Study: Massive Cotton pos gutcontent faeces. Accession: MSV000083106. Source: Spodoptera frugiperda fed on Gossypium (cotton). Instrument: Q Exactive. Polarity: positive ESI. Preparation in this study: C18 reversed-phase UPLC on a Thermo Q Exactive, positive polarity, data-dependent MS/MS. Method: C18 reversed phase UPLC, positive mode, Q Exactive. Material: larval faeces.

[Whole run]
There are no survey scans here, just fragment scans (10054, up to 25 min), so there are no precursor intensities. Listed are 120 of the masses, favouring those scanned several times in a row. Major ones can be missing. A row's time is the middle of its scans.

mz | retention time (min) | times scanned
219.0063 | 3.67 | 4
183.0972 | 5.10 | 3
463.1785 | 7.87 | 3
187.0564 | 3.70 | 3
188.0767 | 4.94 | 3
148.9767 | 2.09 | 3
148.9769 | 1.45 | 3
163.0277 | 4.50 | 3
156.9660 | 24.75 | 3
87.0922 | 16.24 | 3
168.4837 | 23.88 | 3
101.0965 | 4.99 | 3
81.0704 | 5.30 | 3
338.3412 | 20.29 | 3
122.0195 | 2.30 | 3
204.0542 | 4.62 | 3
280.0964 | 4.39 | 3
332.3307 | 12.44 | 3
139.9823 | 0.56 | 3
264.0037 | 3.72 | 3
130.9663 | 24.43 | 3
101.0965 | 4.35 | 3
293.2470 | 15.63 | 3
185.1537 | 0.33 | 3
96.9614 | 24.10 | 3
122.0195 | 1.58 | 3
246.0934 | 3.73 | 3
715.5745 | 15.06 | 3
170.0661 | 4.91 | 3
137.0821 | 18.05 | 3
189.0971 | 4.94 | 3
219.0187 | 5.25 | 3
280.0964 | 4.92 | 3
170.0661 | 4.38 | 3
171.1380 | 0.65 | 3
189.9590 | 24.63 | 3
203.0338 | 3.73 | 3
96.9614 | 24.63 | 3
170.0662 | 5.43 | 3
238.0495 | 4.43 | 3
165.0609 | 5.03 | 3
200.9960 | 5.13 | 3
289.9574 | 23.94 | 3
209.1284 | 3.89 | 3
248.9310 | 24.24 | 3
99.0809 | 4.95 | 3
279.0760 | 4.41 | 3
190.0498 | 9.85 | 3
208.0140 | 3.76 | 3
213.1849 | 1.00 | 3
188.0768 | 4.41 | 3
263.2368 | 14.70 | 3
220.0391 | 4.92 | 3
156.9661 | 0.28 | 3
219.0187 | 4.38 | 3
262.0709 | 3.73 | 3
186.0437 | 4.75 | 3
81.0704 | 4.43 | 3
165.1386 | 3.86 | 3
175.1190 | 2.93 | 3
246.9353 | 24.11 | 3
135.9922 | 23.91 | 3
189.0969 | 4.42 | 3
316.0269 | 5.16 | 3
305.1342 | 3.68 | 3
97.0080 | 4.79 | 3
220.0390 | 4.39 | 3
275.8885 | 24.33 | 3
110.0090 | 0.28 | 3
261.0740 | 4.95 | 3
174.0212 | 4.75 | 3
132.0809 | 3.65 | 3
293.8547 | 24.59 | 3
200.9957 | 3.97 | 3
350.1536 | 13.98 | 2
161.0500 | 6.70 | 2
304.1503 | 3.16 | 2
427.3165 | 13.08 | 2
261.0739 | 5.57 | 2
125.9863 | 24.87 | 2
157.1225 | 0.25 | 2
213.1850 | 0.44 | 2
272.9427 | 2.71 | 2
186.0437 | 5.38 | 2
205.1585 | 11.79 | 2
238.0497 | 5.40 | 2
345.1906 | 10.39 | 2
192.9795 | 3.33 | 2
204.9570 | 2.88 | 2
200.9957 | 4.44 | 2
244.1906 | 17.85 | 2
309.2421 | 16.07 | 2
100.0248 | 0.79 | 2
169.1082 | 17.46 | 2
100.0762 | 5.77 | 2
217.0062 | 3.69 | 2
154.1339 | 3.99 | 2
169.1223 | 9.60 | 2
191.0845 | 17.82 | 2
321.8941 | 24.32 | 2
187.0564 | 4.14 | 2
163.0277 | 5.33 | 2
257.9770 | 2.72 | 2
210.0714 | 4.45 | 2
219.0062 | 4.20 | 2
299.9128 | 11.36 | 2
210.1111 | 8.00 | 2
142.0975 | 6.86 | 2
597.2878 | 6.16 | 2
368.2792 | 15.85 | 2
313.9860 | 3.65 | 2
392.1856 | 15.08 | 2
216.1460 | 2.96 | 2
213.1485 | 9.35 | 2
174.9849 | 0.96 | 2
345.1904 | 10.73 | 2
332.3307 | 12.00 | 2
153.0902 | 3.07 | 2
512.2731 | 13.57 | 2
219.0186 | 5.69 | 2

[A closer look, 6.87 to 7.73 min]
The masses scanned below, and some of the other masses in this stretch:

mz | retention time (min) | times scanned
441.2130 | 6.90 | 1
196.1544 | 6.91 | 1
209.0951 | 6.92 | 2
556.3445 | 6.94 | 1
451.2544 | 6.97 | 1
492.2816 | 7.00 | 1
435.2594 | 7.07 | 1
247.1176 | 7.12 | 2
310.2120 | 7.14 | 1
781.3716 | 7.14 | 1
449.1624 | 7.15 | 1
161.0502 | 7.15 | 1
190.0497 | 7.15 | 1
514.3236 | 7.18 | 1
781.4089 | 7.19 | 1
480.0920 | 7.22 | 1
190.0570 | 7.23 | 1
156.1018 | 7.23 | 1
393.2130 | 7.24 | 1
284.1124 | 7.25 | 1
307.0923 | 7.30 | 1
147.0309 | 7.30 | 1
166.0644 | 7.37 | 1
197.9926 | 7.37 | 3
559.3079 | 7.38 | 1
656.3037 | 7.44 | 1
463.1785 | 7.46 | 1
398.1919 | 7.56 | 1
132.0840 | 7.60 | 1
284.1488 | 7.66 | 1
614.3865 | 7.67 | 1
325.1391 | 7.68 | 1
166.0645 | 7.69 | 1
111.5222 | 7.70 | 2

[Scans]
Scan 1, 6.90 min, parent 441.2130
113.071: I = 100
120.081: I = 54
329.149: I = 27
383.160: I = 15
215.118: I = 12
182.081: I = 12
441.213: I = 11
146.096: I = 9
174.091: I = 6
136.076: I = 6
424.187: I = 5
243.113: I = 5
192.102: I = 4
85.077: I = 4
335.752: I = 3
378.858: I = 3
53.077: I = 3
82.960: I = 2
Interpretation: Ion C23H29N4O5+, likely [M+H]+ of C23H28N4O5; structure open. (p = 0.89). Class: Carboxylic acids and derivatives.
Assigned peaks: 441.213 = precursor; 424.187 = C23H26N3O5+ (NH3 lost); 383.160 = C21H23N2O5+ (C2H6N2 lost); 329.149 = C18H21N2O4+; 243.113 = C14H15N2O2+; 215.118 = C13H15N2O+; 192.102 = C11H14NO2+; 182.081 = C9H12NO3+; 174.091 = C11H12NO+; 146.096 = C10H12N+; 136.076 = C8H10NO+; 120.081 = C8H10N+; 113.071 = C5H9N2O+; 85.077 = C4H9N2+

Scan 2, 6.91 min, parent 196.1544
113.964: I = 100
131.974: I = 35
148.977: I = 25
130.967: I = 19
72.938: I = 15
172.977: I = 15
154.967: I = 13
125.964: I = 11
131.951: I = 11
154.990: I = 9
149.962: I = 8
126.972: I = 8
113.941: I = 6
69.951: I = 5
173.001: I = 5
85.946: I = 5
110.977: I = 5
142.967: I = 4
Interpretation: Likely inorganic or metal-containing ion. (p = 0.80)

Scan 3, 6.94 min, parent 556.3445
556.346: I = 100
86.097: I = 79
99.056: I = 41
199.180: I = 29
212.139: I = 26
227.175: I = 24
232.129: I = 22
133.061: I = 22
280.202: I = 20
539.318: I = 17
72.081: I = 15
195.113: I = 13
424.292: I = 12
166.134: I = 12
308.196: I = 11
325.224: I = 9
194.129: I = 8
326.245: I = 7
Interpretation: By mass alone: 166.134 C9H16N3+, 99.056 C4H7N2O+, 86.097 C5H12N+, 72.081 C4H10N+. Possible markers: 86.097 (leucine or isoleucine immonium). Tentative formulas, best first: C25H46N7O7+ 0.16. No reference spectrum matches.

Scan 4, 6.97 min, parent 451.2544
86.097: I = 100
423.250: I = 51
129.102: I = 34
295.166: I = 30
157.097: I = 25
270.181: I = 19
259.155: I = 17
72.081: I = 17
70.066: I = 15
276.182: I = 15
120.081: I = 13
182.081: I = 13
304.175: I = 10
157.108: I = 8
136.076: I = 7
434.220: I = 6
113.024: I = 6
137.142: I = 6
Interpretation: Ion C22H35N4O6+, likely [M+H]+ of C22H34N4O6; structure open. (p = 0.95). Class: Polypeptides.
Assigned peaks: 295.166 = C15H23N2O4+; 270.181 = C13H24N3O3+; 182.081 = C9H12NO3+; 157.108 = C6H13N4O+; 157.097 = C7H13N2O2+; 136.076 = C8H10NO+; 129.102 = C6H13N2O+; 120.081 = C8H10N+; 113.024 = C5H5O3+; 86.097 = C5H12N+; 72.081 = C4H10N+; 70.066 = C4H8N+

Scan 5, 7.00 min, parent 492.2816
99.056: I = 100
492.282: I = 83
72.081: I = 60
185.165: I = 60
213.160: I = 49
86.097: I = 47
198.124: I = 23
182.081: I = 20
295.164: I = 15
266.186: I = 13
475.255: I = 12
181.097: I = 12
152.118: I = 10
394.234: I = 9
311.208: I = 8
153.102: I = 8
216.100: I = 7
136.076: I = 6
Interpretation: Ion formula probably C24H38N5O6+. (p = 0.80).
Assigned peaks: 492.282 = precursor; 475.255 = C24H35N4O6+ (NH3 lost); 394.234 = C20H32N3O5+ (C4H6N2O lost); 311.208 = C15H27N4O3+; 295.164 = C13H21N5O3+•; 213.160 = C11H21N2O2+; 198.124 = C9H16N3O2+; 185.165 = C10H21N2O+; 182.081 = C9H12NO3+; 181.097 = C9H13N2O2+; 153.102 = C8H13N2O+; 152.118 = C8H14N3+; 136.076 = C8H10NO+; 99.056 = C4H7N2O+; 86.097 = C5H12N+; 72.081 = C4H10N+
Ranked candidates for C24H37N5O6 [M+H]+: 0.05 CC(=O)NC(CC(C)C)C(=O)NC(C(=O)NC(Cc1ccc(O)cc1)C(=O)NCC(N)=O)C(C)C; 0.04 CCC(C)C(NC(=O)C(N)C(C)C)C(=O)NC(C)C(=O)NC(CC(=O)c1ccccc1N)C(=O)O (in silico); 0.03 CC(C)CC(N)C(=O)NC(C(=O)NCC(=O)NCC(=O)NC(Cc1ccccc1)C(=O)O)C(C)C (in silico); 0.88 something else

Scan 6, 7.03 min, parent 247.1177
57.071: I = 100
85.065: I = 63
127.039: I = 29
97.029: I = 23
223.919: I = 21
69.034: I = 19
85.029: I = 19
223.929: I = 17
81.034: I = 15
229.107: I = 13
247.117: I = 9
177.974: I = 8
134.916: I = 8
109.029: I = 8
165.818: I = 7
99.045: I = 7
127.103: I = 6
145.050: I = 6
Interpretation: The ion is C11H19O6+. (p = 1.00).
Assigned peaks: 247.117 = precursor; 229.107 = C11H17O5+ (H2O lost); 145.050 = C6H9O4+; 127.039 = C6H7O3+; 109.029 = C6H5O2+; 99.045 = C5H7O2+; 97.029 = C5H5O2+; 85.065 = C5H9O+; 85.029 = C4H5O2+; 81.034 = C5H5O+; 69.034 = C4H5O+; 57.071 = C4H9+

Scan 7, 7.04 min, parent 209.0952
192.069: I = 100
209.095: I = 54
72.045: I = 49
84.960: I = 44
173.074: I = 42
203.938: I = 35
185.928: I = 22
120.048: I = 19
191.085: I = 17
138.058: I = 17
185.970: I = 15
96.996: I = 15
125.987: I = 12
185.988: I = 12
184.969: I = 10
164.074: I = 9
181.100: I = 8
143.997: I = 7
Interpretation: Mass differences fit NH3 to 192.069, H2O to 191.085, 2 H2O to 173.074. By mass alone: 72.045 C3H6NO+. No formula scored well. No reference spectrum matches.

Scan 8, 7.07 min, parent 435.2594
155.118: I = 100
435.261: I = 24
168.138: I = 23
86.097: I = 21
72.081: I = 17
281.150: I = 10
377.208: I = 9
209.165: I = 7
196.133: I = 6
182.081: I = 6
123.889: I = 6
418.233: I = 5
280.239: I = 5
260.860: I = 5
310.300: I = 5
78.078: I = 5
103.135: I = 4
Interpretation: Ion formula probably C22H35N4O5+. (p = 0.72).
Assigned peaks: 435.261 = precursor; 377.208 = C20H29N2O5+ (C2H6N2 lost); 281.150 = C14H21N2O4+; 280.239 = C16H30N3O+; 209.165 = C12H21N2O+; 196.133 = C11H18NO2+; 182.081 = C9H12NO3+; 168.138 = C10H18NO+; 155.118 = C8H15N2O+; 86.097 = C5H12N+; 72.081 = C4H10N+

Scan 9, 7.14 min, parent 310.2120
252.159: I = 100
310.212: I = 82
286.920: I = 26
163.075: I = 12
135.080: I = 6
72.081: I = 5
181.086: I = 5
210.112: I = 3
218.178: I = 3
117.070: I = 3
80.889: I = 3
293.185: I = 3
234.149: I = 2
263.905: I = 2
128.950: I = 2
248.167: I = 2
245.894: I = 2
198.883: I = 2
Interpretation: Tentative formulas, best first: C16H28N3O3+ 0.94. Top candidate: [M+H]+ of C16H27N3O3. Under C16H28N3O3+: fragments: 252.159 C14H22NO3+, 181.086 C10H13O3+, 163.075 C10H11O2+, 135.080 C9H11O+, 72.081 C4H10N+. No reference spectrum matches.

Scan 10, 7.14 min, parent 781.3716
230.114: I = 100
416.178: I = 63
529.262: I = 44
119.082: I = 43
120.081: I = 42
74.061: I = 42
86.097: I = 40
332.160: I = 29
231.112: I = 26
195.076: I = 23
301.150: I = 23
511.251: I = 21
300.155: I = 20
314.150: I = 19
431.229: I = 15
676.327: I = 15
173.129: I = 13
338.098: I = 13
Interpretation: By mass alone: 173.129 C8H17N2O2+, 120.081 C8H10N+, 119.082 C4H11N2O2+, 86.097 C5H12N+, 74.061 C3H8NO+. Possible markers: 120.081 (phenylalanine immonium), 86.097 (leucine or isoleucine immonium). No formula scored well. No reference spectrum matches.

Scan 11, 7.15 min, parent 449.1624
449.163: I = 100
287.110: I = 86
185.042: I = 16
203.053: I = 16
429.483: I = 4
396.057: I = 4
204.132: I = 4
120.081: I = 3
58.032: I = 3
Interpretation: Tentatively CCC(C)C(=O)OC1C(O)C(CO)OC(OC2OC(CO)C(O)C(O)C2O)C1O or a related isomer (C17H30O12, [M+Na]+). This ion alone may not settle the call. (p = 0.52).
Assigned peaks: 449.163 = precursor; 287.110 = C11H20NaO7+; 203.053 = C6H12NaO6+; 185.042 = C6H10NaO5+

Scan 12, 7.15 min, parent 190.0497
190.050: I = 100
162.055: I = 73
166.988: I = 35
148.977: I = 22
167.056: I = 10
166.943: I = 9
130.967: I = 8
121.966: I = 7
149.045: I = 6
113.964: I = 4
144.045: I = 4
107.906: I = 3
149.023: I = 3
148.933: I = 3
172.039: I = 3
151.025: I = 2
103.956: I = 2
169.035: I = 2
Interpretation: Ion C10H8NO3+, likely [M+H]+ of C10H7NO3; structure open.

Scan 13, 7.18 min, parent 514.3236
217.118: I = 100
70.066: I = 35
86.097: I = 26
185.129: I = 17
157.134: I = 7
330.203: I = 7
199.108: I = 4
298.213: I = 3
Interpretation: Ion C24H44N5O7+, likely [M+H]+ of C24H43N5O7; structure open. (p = 0.98). Class: Polypeptides.
Assigned peaks: 330.203 = C15H28N3O5+; 217.118 = C9H17N2O4+; 199.108 = C9H15N2O3+; 185.129 = C9H17N2O2+; 157.134 = C8H17N2O+; 86.097 = C5H12N+; 70.066 = C4H8N+

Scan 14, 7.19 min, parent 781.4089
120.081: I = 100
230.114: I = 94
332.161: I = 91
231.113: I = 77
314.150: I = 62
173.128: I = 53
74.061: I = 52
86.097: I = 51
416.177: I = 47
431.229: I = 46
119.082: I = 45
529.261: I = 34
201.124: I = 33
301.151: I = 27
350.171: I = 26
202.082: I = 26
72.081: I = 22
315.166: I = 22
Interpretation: By mass alone: 120.081 C8H10N+, 119.082 C4H11N2O2+, 86.097 C5H12N+, 74.061 C3H8NO+, 72.081 C4H10N+. Possible markers: 120.081 (phenylalanine immonium), 86.097 (leucine or isoleucine immonium). No formula scored well. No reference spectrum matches.

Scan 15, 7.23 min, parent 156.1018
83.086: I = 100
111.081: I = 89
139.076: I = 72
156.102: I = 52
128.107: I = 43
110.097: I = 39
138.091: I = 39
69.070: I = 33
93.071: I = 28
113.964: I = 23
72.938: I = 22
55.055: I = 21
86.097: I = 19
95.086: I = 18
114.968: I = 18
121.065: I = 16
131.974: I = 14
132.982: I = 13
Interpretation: The ion is C8H14NO2+. (p = 1.00).
Assigned peaks: 156.102 = precursor; 139.076 = C8H11O2+ (NH3 lost); 138.091 = C8H12NO+ (H2O lost); 128.107 = C7H14NO+ (CO lost); 121.065 = C8H9O+ (H2O + NH3 lost); 111.081 = C7H11O+ (CH3NO lost); 110.097 = C7H12N+ (CH2O2 lost); 95.086 = C7H11+ (CH3NO2 lost); 93.071 = C7H9+ (CH5NO2 lost); 86.097 = C5H12N+ (C3H2O2 lost); 83.086 = C6H11+ (C2H3NO2 lost); 69.070 = C5H9+ (C3H5NO2 lost); 55.055 = C4H7+

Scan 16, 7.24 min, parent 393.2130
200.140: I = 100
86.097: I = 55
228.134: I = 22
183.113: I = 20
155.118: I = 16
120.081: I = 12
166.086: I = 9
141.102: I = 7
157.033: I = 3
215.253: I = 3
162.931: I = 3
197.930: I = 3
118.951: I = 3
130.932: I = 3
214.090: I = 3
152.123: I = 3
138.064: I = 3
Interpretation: Tentatively Asn-Ile-Phe, CCC(C)C(NC(=O)C(N)CC(N)=O)C(=O)NC(Cc1ccccc1)C(=O)O or a related isomer (C19H28N4O5, [M+H]+). (p = 0.52). Class: Polypeptides.
Assigned peaks: 228.134 = C10H18N3O3+; 200.140 = C9H18N3O2+; 183.113 = C9H15N2O2+; 166.086 = C9H12NO2+; 155.118 = C8H15N2O+; 141.102 = C7H13N2O+; 120.081 = C8H10N+; 86.097 = C5H12N+
Ranked candidates for C19H28N4O5 [M+H]+: 0.09 Asn-Ile-Phe, CCC(C)C(NC(=O)C(N)CC(N)=O)C(=O)NC(Cc1ccccc1)C(=O)O; 0.08 Asn-Leu-Phe, CC(C)CC(NC(=O)C(N)CC(N)=O)C(=O)NC(Cc1ccccc1)C(=O)O; 0.83 something else

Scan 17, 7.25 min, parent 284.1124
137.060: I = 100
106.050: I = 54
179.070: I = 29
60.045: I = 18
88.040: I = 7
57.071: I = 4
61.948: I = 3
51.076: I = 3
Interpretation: Ion C13H18NO6+, likely [M+H]+ of C13H17NO6; structure open. (p = 0.98). Class: Carboxylic acids and derivatives.
Assigned peaks: 179.070 = C10H11O3+; 137.060 = C8H9O2+; 106.050 = C3H8NO3+; 88.040 = C3H6NO2+; 60.045 = C2H6NO+; 57.071 = C4H9+
Ranked candidates for C13H17NO6 [M+H]+: 0.44 COc1cc(CCC(=O)NC(CO)C(=O)O)ccc1O; 0.56 something else

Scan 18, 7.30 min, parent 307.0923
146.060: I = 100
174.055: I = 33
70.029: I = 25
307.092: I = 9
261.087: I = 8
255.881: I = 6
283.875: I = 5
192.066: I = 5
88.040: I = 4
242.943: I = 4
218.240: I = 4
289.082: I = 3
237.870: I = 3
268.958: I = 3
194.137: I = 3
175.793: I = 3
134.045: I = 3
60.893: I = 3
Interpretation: Tentatively 2-oxindole-3-acetyl-aspartic acid, O=C(O)CC(NC(=O)CC1C(=O)Nc2ccccc21)C(=O)O (C14H14N2O6, [M+H]+). (p = 0.66). Class: Carboxylic acids and derivatives.
Assigned peaks: 307.092 = precursor; 261.087 = C13H13N2O4+ (CH2O2 lost); 192.066 = C10H10NO3+; 174.055 = C10H8NO2+; 146.060 = C9H8NO+; 88.040 = C3H6NO2+; 70.029 = C3H4NO+
Ranked candidates for C14H14N2O6 [M+H]+: 0.66 2-oxindole-3-acetyl-aspartic acid, O=C(O)CC(NC(=O)CC1C(=O)Nc2ccccc21)C(=O)O; 0.34 something else

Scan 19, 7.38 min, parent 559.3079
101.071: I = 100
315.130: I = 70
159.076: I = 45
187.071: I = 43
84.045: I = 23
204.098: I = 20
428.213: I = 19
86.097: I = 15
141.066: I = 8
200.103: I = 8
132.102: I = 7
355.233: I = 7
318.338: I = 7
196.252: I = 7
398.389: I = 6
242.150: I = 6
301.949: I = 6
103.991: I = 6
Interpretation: Ion formula probably C24H43N6O9+. (p = 0.55).
Assigned peaks: 355.233 = C16H35O8+; 315.130 = C12H19N4O6+; 242.150 = C11H20N3O3+; 204.098 = C7H14N3O4+; 200.103 = C8H14N3O3+; 187.071 = C7H11N2O4+; 159.076 = C6H11N2O3+; 141.066 = C6H9N2O2+; 132.102 = C6H14NO2+; 101.071 = C4H9N2O+; 86.097 = C5H12N+; 84.045 = C4H6NO+

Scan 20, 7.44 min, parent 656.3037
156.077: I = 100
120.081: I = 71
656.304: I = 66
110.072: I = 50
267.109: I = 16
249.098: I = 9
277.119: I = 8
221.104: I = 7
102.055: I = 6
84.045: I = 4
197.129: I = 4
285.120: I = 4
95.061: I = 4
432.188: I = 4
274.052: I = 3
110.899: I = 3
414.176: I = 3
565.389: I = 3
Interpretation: Ion C31H42N7O9+, likely [M+H]+ of C31H41N7O9; structure open. (p = 0.75).
Assigned peaks: 656.304 = precursor; 277.119 = C14H17N2O4+; 197.129 = C10H17N2O2+; 156.077 = C6H10N3O2+; 120.081 = C8H10N+; 110.072 = C5H8N3+; 102.055 = C4H8NO2+; 84.045 = C4H6NO+
Ranked candidates for C31H41N7O9 [M+H]+: 0.15 CCCC=CC(=O)NC(CCC(=O)O)C(=O)NC(Cc1ccccc1)C(=O)NC(CCC(N)=O)C(=O)NC(Cc1cnc[nH]1)C(=O)O (in silico); 0.85 something else

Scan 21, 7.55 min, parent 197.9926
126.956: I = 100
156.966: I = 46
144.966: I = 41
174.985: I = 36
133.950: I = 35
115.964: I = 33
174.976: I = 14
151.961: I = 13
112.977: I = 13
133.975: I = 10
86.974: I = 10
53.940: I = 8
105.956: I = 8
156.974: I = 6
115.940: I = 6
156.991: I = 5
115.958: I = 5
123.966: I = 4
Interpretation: Likely inorganic or metal-containing ion. (p = 0.80)

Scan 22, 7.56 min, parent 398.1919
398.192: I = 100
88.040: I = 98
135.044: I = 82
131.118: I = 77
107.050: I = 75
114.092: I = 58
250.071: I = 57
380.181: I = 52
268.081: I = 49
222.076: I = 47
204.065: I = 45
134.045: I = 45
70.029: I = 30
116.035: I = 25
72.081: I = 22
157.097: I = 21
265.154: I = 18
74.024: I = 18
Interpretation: Ion formula probably C18H28N3O7+. (p = 0.59).
Assigned peaks: 398.192 = precursor; 380.181 = C18H26N3O6+ (H2O lost); 222.076 = C11H12NO4+; 204.065 = C11H10NO3+; 157.097 = C7H13N2O2+; 135.044 = C8H7O2+; 134.045 = C4H8NO4+; 131.118 = C6H15N2O+; 116.035 = C4H6NO3+; 114.092 = C6H12NO+; 107.050 = C7H7O+; 88.040 = C3H6NO2+; 74.024 = C2H4NO2+; 72.081 = C4H10N+; 70.029 = C3H4NO+

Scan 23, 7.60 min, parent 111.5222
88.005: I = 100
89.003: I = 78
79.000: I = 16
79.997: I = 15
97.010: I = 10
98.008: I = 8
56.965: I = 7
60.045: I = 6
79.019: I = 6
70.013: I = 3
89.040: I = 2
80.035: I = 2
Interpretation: No formula scored well. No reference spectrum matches.

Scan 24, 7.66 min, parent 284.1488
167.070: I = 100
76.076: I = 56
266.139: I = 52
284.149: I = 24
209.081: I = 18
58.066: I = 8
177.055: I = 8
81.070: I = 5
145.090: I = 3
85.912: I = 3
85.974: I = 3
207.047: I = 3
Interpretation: Ion formula probably C14H22NO5+. (p = 0.85).
Assigned peaks: 284.149 = precursor; 266.139 = C14H20NO4+ (H2O lost); 209.081 = C11H13O4+ (C3H9NO lost); 167.070 = C9H11O3+; 81.070 = C6H9+; 76.076 = C3H10NO+; 58.066 = C3H8N+
Ranked candidates for C14H21NO5 [M+H]+: 0.40 Cc1cc(=O)c(O)c(C(C)(C)CC(=O)NCC(C)O)o1; 0.60 something else

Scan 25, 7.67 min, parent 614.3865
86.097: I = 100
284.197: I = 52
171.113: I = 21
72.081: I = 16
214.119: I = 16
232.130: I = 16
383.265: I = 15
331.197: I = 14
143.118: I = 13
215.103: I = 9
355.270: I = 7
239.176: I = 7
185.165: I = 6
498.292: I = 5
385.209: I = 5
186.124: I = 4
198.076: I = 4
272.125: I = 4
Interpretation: Ion C28H52N7O8+, likely [M+H]+ of C28H51N7O8; structure open. (p = 0.82).
Assigned peaks: 385.209 = C17H29N4O6+; 331.197 = C12H25N7O4+•; 239.176 = C13H23N2O2+; 232.130 = C9H18N3O4+; 215.103 = C9H15N2O4+; 214.119 = C9H16N3O3+; 198.076 = C9H12NO4+; 186.124 = C8H16N3O2+; 185.165 = C10H21N2O+; 171.113 = C8H15N2O2+; 143.118 = C7H15N2O+; 86.097 = C5H12N+; 72.081 = C4H10N+
Ranked candidates for C28H51N7O8 [M+H]+: 0.11 CC(C)CC(N)C(=O)NC(CC(C)C)C(=O)NCC(=O)NC(C(=O)NC(CC(N)=O)C(=O)NC(C(=O)O)C(C)C)C(C)C (in silico); 0.05 CCC(C)C(NC(=O)C(NC(=O)C(NC(=O)CNC(=O)CNC(=O)C(N)C(C)C)C(C)C)C(C)C)C(=O)NC(C)C(=O)O; 0.84 something else

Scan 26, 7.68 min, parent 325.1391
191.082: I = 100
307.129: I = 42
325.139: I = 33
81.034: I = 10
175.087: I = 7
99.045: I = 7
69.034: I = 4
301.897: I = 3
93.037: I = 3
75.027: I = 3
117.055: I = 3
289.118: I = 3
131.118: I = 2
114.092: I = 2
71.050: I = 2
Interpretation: [M+H]+ of C15H20N2O6, probably Quinoxalinedione + 2Methyl +, Cc1cc2[nH]c(=O)c(=O)n(CC(O)C(O)C(O)CO)c2cc1C. (p = 0.83). Class: Diazanaphthalenes.
Assigned peaks: 325.139 = precursor; 307.129 = C15H19N2O5+ (H2O lost); 191.082 = C10H11N2O2+ from *n1c(=O)c(=O)[nH]c2cc(C)c(C)cc21; 175.087 = C10H11N2O+; 99.045 = C5H7O2+; 81.034 = C5H5O+; 69.034 = C4H5O+
Ranked candidates for C15H20N2O6 [M+H]+: 0.83 Quinoxalinedione + 2Methyl +, Cc1cc2[nH]c(=O)c(=O)n(CC(O)C(O)C(O)CO)c2cc1C; 0.17 something else

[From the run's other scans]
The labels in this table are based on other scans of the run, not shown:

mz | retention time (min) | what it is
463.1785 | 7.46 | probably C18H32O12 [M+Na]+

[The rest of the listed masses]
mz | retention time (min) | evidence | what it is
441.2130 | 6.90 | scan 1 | probably C23H28N4O5 [M+H]+
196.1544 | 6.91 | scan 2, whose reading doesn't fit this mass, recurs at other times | unknown (perhaps background, or a peak's tail)
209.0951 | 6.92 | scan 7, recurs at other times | unknown (perhaps background, or a peak's tail)
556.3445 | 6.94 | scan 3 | unknown
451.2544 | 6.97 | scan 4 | probably C22H34N4O6 [M+H]+
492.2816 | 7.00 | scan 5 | tentatively C24H38N5O6+
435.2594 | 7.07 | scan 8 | tentatively C22H35N4O5+
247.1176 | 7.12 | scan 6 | C11H19O6+
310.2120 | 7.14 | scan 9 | unknown
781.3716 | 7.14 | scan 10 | unknown
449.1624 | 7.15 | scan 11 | tentatively CCC(C)C(=O)OC1C(O)C(CO)OC(OC2OC(CO)C(O)C(O)C2O)C1O or an isomer, C17H30O12 [M+Na]+
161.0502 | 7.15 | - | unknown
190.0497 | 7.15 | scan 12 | probably C10H7NO3 [M+H]+
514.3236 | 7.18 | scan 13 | probably C24H43N5O7 [M+H]+
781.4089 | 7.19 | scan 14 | unknown
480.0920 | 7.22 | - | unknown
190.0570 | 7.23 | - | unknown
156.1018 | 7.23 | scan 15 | C8H14NO2+
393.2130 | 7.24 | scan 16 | tentatively Asn-Ile-Phe or an isomer, C19H28N4O5 [M+H]+
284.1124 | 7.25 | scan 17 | probably C13H17NO6 [M+H]+
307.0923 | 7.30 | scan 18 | tentatively 2-oxindole-3-acetyl-aspartic acid, C14H14N2O6 [M+H]+
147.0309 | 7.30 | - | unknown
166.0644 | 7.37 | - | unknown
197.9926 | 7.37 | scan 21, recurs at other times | probably an inorganic or metal-containing ion (perhaps background, or a peak's tail)
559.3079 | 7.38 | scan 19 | tentatively C24H43N6O9+
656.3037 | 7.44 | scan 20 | probably C31H41N7O9 [M+H]+
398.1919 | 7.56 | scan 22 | tentatively C18H28N3O7+
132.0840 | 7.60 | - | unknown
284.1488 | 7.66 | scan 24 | tentatively C14H22NO5+
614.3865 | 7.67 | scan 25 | probably C28H51N7O8 [M+H]+
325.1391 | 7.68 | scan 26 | likely Quinoxalinedione + 2Methyl +, C15H20N2O6 [M+H]+
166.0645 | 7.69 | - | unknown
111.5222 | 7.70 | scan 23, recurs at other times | unknown (perhaps background, or a peak's tail)